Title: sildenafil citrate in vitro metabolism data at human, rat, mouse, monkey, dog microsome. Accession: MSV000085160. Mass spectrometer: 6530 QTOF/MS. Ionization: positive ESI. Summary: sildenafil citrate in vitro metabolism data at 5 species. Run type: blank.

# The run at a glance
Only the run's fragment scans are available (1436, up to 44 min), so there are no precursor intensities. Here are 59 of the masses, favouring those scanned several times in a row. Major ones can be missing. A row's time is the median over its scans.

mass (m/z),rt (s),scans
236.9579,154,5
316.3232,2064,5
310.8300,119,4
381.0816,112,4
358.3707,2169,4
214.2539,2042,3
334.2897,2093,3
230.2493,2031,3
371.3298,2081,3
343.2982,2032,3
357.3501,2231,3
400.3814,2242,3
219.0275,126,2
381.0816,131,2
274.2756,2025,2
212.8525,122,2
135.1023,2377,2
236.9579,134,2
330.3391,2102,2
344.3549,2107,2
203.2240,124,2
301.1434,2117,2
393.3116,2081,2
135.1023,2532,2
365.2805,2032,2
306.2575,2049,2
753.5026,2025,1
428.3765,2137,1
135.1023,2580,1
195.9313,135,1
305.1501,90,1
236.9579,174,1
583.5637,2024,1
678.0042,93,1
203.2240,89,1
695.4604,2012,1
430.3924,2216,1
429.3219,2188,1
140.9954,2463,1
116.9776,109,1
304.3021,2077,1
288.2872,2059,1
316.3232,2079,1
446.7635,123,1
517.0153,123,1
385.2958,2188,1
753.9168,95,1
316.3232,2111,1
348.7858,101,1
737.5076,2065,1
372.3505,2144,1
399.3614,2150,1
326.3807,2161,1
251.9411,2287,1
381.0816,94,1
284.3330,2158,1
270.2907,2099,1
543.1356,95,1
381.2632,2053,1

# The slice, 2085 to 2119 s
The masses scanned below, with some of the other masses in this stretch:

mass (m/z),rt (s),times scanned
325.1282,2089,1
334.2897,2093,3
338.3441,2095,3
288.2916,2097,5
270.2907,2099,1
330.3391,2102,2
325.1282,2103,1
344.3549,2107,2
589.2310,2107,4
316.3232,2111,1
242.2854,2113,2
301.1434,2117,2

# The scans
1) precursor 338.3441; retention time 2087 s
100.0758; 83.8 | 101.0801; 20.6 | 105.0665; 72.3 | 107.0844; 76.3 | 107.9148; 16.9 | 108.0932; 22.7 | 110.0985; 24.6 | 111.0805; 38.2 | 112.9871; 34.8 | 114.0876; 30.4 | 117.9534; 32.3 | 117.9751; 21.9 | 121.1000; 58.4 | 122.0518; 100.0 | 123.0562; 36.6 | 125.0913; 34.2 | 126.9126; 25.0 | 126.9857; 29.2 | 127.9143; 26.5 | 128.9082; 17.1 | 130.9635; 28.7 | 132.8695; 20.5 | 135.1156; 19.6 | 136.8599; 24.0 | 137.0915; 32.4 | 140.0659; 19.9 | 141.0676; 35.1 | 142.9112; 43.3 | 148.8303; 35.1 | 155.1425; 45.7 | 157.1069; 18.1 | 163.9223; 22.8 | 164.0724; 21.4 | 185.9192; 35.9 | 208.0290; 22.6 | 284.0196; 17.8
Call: Unknown.

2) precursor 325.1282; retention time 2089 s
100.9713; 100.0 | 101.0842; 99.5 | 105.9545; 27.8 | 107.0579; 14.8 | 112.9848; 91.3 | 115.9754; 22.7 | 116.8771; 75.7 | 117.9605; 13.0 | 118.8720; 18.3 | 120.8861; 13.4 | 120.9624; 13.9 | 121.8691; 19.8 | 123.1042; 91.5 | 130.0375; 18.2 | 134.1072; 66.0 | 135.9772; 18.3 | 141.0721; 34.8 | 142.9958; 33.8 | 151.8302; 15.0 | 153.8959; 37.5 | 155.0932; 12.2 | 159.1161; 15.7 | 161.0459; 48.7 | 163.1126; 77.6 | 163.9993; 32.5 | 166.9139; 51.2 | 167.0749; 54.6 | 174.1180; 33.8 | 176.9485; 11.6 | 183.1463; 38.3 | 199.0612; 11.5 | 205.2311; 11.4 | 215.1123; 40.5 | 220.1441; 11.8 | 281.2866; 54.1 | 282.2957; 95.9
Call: No confident match or formula.

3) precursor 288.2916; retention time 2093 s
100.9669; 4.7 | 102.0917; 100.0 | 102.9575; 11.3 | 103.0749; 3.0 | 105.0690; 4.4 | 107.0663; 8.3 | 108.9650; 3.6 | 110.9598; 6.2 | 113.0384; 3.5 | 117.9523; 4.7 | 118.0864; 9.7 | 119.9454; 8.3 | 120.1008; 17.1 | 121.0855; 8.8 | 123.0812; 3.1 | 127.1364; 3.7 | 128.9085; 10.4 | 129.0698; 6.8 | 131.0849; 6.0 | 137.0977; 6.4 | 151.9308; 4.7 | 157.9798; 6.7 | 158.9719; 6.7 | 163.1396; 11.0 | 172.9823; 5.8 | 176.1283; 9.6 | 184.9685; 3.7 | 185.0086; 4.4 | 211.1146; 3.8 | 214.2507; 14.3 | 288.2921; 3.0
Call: Unknown.

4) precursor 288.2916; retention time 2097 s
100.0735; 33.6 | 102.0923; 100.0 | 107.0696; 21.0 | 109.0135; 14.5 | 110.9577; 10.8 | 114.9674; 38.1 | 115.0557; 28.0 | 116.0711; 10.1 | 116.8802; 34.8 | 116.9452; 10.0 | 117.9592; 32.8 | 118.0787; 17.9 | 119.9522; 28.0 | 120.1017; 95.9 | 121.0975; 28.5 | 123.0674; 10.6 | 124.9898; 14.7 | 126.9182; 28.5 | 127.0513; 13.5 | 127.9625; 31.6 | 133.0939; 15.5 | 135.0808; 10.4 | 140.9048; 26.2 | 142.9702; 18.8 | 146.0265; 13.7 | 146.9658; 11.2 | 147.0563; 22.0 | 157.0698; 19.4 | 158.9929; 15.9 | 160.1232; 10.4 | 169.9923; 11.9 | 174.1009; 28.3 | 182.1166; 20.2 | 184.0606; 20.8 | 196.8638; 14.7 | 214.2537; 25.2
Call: Tentative composition C17H38NO2+. Much of the strong signal is not assigned to this ion.

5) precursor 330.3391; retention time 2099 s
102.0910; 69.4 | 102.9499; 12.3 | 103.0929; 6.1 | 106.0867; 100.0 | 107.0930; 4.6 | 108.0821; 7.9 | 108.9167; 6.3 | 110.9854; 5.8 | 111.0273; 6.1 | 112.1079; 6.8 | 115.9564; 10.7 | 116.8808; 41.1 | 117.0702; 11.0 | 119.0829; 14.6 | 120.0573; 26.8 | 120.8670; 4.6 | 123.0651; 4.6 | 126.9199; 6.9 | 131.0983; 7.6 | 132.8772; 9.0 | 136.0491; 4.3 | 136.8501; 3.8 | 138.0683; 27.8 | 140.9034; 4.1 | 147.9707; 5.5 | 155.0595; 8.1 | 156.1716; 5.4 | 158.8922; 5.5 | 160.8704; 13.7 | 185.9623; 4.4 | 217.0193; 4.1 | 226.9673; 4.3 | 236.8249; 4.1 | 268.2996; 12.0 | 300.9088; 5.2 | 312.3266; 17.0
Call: Tentative composition C20H44NO2+.
Assigned peaks:
312.3266 C20H42NO+
106.0867 C4H12NO2+
102.0910 C5H12NO+
Candidates for C20H40O2 [M+NH4]+, with the chance of each:
eicosanoate, CCCCCCCCCCCCCCCCCCCC(=O)O 0.23
other 0.77

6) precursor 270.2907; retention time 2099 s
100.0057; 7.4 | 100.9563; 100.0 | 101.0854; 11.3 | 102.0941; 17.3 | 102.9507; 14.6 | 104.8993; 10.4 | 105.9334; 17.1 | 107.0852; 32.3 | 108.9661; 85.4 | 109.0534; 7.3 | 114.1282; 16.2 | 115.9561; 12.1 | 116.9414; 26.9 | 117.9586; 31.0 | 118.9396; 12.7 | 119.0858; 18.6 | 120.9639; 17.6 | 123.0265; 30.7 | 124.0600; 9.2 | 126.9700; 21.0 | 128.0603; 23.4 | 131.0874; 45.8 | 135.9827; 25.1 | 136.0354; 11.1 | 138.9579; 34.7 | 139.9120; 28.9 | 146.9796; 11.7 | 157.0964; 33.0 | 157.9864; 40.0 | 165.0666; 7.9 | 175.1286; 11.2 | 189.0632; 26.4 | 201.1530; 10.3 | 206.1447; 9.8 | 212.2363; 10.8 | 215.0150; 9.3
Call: No confident match or formula.

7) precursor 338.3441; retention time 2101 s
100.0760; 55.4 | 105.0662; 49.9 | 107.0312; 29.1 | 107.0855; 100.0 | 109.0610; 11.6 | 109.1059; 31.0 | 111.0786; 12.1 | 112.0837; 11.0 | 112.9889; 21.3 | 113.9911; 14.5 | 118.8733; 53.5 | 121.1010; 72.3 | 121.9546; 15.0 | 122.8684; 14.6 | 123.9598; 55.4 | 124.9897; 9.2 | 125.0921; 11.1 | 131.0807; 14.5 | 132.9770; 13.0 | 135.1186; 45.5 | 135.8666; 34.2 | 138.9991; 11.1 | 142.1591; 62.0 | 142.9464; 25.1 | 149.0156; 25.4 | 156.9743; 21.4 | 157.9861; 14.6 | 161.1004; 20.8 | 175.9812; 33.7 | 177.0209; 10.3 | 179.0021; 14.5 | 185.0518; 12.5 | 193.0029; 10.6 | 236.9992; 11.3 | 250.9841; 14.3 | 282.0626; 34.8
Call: Unassigned.

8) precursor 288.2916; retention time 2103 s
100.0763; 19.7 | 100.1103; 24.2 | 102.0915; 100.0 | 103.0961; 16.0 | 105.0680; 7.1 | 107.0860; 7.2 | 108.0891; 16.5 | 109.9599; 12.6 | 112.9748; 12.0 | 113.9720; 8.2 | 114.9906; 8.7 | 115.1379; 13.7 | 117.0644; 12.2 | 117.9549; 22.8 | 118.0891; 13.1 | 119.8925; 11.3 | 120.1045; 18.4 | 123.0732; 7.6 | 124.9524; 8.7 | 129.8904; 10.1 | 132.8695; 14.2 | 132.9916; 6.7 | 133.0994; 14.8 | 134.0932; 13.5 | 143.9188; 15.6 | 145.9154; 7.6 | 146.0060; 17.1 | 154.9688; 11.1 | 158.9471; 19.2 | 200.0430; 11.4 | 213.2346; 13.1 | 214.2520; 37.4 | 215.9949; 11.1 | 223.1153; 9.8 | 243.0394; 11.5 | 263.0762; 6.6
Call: Unknown.

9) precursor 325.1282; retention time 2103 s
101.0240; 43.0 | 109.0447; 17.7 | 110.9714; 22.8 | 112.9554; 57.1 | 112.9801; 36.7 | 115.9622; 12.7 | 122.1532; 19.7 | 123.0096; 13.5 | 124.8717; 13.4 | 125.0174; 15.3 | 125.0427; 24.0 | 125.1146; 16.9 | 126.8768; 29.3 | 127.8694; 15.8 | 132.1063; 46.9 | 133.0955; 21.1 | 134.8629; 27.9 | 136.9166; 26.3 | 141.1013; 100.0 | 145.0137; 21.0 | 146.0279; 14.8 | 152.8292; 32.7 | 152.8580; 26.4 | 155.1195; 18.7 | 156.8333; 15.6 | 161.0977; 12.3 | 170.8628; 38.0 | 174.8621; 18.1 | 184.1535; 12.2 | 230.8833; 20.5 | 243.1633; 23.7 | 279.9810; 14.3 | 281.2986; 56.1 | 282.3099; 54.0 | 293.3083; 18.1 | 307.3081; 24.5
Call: No confident match or formula.

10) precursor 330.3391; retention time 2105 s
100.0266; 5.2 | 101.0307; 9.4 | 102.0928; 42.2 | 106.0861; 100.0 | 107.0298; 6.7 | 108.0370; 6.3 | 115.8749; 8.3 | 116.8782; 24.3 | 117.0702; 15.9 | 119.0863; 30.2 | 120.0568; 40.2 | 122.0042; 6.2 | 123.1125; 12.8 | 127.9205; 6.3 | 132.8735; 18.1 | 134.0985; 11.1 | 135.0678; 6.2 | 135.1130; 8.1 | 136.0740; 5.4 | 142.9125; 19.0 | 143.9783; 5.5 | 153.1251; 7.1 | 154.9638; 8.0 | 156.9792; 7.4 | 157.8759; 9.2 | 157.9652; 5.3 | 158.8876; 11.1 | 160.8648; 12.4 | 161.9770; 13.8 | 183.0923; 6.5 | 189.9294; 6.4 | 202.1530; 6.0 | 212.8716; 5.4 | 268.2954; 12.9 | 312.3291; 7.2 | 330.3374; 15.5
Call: No confident match or formula.

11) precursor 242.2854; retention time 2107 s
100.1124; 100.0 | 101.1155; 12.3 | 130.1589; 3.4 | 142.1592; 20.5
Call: [M]+ of C16H36N; best candidate, uncertain: Tetrabutylammonium, CCCC[N+](CCCC)(CCCC)CCCC. Class: Organonitrogen compounds.
Assigned peaks:
142.1592 C9H20N+
100.1124 C6H14N+
Candidates for C16H36N [M]+, with the chance of each:
Tetrabutylammonium, CCCC[N+](CCCC)(CCCC)CCCC 0.59
other 0.41

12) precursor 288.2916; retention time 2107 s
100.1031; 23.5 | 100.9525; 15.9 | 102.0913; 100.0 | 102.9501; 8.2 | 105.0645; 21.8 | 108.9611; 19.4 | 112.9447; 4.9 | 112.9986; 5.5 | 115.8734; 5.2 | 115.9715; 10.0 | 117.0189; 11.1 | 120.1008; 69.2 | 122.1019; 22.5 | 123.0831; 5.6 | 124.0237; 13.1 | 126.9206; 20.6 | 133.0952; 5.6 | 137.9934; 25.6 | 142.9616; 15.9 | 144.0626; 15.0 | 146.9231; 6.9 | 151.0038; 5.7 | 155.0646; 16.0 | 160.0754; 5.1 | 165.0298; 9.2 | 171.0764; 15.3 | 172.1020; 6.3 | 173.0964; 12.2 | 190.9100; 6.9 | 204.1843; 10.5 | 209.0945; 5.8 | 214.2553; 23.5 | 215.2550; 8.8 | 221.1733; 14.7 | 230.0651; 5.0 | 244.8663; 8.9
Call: Unassigned.

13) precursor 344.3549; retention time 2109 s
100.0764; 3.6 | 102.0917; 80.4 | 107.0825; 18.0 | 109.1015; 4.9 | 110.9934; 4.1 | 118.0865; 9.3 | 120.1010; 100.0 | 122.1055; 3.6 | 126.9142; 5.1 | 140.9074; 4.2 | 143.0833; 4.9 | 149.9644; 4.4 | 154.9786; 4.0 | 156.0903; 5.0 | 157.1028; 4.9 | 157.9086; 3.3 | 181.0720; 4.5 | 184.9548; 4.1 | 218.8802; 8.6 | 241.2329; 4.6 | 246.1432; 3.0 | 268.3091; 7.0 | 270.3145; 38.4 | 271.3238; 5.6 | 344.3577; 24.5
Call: No annotation.

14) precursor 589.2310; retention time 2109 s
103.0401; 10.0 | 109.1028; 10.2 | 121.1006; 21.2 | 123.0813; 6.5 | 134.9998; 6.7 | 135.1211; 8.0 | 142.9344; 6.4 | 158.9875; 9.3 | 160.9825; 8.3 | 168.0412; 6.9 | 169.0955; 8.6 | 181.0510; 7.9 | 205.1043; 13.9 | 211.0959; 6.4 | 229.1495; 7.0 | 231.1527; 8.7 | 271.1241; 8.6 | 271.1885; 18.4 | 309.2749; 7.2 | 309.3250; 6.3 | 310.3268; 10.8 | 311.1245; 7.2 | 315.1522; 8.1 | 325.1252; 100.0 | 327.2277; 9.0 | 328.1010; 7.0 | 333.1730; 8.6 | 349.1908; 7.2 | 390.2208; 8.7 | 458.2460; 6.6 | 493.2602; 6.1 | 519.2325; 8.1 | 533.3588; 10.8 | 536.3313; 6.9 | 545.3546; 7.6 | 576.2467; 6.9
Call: Unknown.

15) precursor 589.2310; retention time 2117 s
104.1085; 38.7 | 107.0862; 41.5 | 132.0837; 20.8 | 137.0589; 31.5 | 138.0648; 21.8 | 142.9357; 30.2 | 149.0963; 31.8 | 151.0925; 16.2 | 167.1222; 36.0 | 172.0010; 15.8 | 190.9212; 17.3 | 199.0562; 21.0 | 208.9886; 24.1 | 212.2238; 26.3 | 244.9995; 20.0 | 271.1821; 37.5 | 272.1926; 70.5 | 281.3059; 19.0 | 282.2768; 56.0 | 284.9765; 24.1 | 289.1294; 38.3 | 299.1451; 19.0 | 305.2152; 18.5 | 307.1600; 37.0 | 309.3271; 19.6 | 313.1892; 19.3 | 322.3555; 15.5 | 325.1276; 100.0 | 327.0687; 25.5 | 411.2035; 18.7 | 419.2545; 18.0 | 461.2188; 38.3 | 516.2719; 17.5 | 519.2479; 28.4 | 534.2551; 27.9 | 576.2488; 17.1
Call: No confident match or formula.

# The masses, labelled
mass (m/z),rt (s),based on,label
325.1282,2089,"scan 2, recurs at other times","unknown (perhaps background, or a peak's tail)"
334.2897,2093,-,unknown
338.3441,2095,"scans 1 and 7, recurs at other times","unknown (perhaps background, or a peak's tail)"
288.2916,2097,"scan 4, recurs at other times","tentatively C17H38NO2+ (the spectrum may be mixed) (perhaps background, or a peak's tail)"
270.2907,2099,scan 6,unknown
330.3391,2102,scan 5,tentatively C20H44NO2+
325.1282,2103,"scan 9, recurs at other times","unknown (perhaps background, or a peak's tail)"
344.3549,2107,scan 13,unknown
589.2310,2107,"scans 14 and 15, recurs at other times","unknown (perhaps background, or a peak's tail)"
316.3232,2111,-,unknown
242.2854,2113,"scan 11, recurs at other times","tentatively Tetrabutylammonium, C16H36N [M]+, usually a lab contaminant (perhaps background, or a peak's tail)"
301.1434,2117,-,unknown